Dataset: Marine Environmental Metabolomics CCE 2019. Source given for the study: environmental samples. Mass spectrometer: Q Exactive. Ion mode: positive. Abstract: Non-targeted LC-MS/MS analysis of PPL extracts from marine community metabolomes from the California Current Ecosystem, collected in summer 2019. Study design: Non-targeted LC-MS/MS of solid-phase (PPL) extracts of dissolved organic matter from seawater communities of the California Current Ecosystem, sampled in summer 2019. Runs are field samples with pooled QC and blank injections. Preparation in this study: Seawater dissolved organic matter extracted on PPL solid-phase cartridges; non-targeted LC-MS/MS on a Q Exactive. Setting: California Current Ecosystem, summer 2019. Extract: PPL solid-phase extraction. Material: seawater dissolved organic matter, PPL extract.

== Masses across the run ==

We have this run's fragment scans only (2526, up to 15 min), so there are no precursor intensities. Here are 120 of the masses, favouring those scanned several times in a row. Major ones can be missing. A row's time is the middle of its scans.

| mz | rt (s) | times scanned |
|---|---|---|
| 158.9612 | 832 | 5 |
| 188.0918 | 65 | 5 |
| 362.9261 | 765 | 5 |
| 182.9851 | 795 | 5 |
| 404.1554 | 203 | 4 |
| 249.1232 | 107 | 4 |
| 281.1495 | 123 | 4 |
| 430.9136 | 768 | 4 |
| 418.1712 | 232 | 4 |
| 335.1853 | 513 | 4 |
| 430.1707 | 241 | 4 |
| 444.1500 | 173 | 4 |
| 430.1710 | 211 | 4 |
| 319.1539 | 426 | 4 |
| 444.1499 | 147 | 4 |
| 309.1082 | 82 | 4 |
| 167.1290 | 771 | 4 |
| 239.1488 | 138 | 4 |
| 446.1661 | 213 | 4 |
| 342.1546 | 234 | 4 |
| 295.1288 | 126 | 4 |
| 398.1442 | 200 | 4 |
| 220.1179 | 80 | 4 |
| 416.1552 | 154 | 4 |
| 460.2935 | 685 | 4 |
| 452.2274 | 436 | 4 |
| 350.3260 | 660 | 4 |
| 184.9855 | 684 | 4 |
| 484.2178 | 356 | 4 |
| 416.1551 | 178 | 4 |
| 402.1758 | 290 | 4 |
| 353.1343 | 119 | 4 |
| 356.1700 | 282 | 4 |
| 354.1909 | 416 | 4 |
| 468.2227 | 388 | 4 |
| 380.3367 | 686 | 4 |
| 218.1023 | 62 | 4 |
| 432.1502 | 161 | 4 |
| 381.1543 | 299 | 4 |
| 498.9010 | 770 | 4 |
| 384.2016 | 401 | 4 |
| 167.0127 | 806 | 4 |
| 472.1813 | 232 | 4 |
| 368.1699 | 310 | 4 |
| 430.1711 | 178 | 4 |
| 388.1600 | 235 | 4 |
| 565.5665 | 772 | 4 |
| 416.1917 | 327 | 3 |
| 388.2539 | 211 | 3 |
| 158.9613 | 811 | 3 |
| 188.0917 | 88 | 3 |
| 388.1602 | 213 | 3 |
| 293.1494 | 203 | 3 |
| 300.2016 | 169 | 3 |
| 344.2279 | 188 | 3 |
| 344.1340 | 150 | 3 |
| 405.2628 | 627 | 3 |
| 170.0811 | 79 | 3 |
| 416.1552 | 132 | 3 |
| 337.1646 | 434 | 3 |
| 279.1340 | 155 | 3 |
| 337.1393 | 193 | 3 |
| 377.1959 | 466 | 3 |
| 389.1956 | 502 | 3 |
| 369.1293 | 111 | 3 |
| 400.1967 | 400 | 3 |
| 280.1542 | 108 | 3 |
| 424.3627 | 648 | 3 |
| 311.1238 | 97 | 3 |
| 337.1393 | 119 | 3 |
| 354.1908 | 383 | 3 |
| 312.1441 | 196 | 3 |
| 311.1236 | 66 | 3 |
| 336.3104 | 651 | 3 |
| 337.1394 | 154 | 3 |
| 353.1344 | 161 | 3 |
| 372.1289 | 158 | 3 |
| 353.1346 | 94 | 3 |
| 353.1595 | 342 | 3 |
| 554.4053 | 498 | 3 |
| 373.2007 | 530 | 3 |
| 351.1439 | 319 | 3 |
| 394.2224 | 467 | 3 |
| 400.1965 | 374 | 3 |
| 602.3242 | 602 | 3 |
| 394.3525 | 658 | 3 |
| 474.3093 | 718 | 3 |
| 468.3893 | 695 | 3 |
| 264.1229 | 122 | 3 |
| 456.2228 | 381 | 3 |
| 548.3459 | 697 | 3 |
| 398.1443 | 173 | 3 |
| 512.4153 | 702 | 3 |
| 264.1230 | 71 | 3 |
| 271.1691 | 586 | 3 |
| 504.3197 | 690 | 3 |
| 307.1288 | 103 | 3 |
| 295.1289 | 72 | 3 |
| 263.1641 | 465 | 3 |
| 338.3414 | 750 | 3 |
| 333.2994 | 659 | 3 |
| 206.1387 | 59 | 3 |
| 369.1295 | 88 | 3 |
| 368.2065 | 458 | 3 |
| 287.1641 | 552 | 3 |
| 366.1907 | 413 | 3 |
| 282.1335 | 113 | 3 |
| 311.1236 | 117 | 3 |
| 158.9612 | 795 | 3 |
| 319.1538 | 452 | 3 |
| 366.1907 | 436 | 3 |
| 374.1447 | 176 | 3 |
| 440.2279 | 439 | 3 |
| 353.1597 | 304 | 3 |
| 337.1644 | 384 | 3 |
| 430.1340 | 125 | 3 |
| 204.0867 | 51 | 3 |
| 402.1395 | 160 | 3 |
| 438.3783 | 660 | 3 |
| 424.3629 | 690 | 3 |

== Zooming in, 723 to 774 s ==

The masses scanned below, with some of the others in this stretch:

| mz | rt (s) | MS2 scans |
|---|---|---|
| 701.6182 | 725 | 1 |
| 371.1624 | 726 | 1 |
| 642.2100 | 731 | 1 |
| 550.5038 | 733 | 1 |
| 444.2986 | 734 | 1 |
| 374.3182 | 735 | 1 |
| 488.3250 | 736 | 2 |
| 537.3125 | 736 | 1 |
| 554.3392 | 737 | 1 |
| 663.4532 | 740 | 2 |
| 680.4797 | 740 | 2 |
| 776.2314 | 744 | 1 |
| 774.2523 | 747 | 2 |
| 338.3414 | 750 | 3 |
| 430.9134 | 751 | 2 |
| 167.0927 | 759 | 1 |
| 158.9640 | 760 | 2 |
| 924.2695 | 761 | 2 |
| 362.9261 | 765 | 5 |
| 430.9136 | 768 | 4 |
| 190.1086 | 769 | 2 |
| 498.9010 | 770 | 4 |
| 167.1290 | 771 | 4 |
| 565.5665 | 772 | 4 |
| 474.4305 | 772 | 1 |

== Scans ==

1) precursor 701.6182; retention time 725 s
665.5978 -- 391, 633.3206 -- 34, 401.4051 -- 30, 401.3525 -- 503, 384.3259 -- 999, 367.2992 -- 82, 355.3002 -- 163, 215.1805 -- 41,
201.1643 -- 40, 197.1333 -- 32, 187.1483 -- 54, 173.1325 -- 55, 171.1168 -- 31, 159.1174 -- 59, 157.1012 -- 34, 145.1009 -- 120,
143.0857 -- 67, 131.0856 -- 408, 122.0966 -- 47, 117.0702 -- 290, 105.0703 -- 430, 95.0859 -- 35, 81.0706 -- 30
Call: [M+H]+ of C44H80N2O4; a weak lead is CCCCCCC(O)CCCCCCCCCCC(=O)NCc1cccc(CNC(=O)CCCCCCCCCCC(O)CCCCCC)c1 or something close to it. Likely class: Fatty Acyls.

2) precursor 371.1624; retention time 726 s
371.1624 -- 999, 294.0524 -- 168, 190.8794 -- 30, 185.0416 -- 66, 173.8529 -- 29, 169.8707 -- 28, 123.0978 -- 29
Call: Reads as siloxane background ion. This scan alone may not settle the call.

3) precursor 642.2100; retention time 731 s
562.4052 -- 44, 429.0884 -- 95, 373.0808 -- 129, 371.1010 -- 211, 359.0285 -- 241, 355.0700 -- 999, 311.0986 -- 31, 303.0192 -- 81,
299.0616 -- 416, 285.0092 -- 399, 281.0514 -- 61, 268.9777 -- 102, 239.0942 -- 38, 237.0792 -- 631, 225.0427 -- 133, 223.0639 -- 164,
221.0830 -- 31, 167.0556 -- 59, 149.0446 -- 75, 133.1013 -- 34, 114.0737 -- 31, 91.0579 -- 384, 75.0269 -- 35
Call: Reads as siloxane background ion.

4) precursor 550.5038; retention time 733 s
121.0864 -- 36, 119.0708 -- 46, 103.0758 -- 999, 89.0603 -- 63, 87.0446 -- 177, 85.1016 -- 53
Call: C31H68NO6+; most likely C31H64O6 as [M+NH4]+. No structure assigned. Likely class: Organooxygen compounds. This scan alone may not settle the call.
Structure candidates for C31H64O6 [M+NH4]+, most likely first:
CCCCCCCCCCCCCCCCOCC(C)OCC(C)OCC(C)OCC(C)OCC(C)O (in silico): 0.15
something else: 0.85

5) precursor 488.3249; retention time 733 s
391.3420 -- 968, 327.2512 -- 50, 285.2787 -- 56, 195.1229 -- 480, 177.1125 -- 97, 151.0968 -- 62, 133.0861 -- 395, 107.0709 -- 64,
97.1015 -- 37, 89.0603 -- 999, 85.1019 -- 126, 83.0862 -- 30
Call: Fragment formulas: 391.3420 C22H47O5+, 195.1229 C8H19O5+, 177.1125 C8H17O4+, 133.0861 C6H13O3+, 89.0603 C4H9O2+, 85.1019 C6H13+. Likely CCCCCCCCCCCCCCOCCOCCOCCOCCOS(=O)(=O)O or a close isomer (C22H46O8S, [M+NH4]+). Likely class: Organic sulfuric acids and derivatives.

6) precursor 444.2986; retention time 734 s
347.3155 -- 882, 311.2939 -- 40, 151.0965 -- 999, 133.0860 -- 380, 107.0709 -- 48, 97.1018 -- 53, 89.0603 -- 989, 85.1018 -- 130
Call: Likely 2-[2-(2-tetradecoxyethoxy)ethoxy]ethyl hydrogen sulfate, CCCCCCCCCCCCCCOCCOCCOCCOS(=O)(=O)O or a close isomer (C20H42O7S, [M+NH4]+). Likely class: Organic sulfuric acids and derivatives.

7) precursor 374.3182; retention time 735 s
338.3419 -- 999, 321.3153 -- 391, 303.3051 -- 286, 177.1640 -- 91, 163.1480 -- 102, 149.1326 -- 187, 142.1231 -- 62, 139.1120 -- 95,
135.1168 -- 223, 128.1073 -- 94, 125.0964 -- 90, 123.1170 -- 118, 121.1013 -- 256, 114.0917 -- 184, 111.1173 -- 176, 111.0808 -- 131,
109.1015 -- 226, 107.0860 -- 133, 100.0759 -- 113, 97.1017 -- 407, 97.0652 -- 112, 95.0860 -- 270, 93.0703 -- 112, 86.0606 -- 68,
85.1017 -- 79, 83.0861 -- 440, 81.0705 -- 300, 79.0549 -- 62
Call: Mass differences fit HCl to 338.3419. By mass alone: 121.1013 C9H13+, 97.1017 C7H13+, 95.0860 C7H11+, 83.0861 C6H11+, 81.0705 C6H9+.

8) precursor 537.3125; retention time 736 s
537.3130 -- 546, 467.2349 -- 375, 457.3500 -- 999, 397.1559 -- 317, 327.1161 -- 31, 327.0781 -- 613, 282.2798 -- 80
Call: C33H46O4P+; most likely C33H45O4P as [M+H]+. No structure assigned. Likely class: Organic phosphoric acids and derivatives.
Structure candidates for C33H45O4P [M+H]+, most likely first:
tris[4-(2-methylbutan-2-yl)phenyl] phosphate, CCC(C)(C)c1ccc(OP(=O)(Oc2ccc(C(C)(C)CC)cc2)Oc2ccc(C(C)(C)CC)cc2)cc1: 0.49
tris[2-(2-methylbutan-2-yl)phenyl] phosphate, CCC(C)(C)c1ccccc1OP(=O)(Oc1ccccc1C(C)(C)CC)Oc1ccccc1C(C)(C)CC: 0.03
tris(4-pentan-3-ylphenyl) phosphate, CCC(CC)c1ccc(OP(=O)(Oc2ccc(C(CC)CC)cc2)Oc2ccc(C(CC)CC)cc2)cc1: 0.03
something else: 0.45

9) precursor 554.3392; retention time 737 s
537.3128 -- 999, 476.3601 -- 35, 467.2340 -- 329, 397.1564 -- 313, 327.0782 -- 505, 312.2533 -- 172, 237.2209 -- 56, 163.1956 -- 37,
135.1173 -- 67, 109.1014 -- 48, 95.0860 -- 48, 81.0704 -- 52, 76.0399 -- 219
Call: Appears at about the same time as scan 8, and the two masses fit one molecule, C33H45O4P, as [M+H]+ there and [M+NH4]+ here. The ion is then C33H49NO4P+.
Structure candidates for C33H45O4P [M+NH4]+, most likely first:
tris[4-(2-methylbutan-2-yl)phenyl] phosphate, CCC(C)(C)c1ccc(OP(=O)(Oc2ccc(C(C)(C)CC)cc2)Oc2ccc(C(C)(C)CC)cc2)cc1: 0.46
tris(4-pentylphenyl) phosphate, CCCCCc1ccc(OP(=O)(Oc2ccc(CCCCC)cc2)Oc2ccc(CCCCC)cc2)cc1: 0.05
something else: 0.49

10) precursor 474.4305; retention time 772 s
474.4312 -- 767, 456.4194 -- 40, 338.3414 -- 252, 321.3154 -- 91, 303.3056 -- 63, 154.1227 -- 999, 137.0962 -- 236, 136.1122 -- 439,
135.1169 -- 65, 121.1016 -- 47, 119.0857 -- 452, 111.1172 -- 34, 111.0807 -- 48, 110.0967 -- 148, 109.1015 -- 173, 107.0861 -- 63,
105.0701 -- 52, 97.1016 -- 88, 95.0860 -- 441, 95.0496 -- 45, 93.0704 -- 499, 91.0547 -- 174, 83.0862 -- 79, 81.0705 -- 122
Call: Assigned product ions: 154.1227 C9H16NO+, 119.0857 C9H11+, 95.0860 C7H11+, 93.0704 C7H9+. Tentative composition C31H56NO2+.

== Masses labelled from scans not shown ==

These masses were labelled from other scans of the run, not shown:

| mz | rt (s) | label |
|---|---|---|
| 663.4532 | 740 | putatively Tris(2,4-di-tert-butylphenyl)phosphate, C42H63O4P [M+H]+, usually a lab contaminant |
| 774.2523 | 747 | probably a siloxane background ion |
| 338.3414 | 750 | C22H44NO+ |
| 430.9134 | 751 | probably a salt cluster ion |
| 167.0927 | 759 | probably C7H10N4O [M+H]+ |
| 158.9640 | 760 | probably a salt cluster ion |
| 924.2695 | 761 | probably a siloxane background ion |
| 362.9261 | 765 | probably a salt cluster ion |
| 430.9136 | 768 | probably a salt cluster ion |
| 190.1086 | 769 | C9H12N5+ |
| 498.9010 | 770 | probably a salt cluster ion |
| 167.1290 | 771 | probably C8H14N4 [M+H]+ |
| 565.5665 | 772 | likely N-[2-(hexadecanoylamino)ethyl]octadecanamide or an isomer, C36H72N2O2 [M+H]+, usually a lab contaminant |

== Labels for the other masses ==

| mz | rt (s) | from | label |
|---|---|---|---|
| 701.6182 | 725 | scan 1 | tentatively CCCCCCC(O)CCCCCCCCCCC(=O)NCc1cccc(CNC(=O)CCCCCCCCCCC(O)CCCCCC)c1 or an isomer, C44H80N2O4 [M+H]+, usually a lab contaminant |
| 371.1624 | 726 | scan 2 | probably a siloxane background ion |
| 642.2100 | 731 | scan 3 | probably a siloxane background ion |
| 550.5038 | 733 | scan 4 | probably C31H64O6 [M+NH4]+ |
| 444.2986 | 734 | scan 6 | likely 2-[2-(2-tetradecoxyethoxy)ethoxy]ethyl hydrogen sulfate or an isomer, C20H42O7S [M+NH4]+, usually a lab contaminant |
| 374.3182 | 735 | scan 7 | unknown |
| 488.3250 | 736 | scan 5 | likely CCCCCCCCCCCCCCOCCOCCOCCOCCOS(=O)(=O)O or an isomer, C22H46O8S [M+NH4]+, usually a lab contaminant |
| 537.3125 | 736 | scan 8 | probably C33H45O4P [M+H]+ |
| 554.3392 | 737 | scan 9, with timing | probably [M+NH4]+ of the molecule that gives 537.3125 (C33H45O4P) |
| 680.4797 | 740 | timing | probably [M+NH4]+ of the molecule that gives 663.4532 (putatively Tris(2,4-di-tert-butylphenyl)phosphate), usually a lab contaminant |
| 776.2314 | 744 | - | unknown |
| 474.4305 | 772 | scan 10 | tentatively C31H56NO2+ |

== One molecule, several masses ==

- At 736 s, 2 masses probably come from one molecule, C33H45O4P: 537.3125 [M+H]+ and 554.3392 [M+NH4]+.
- At 740 s, 2 masses probably come from one molecule, putatively Tris(2,4-di-tert-butylphenyl)phosphate (C42H63O4P), usually a lab contaminant: 663.4532 [M+H]+ and 680.4797 [M+NH4]+.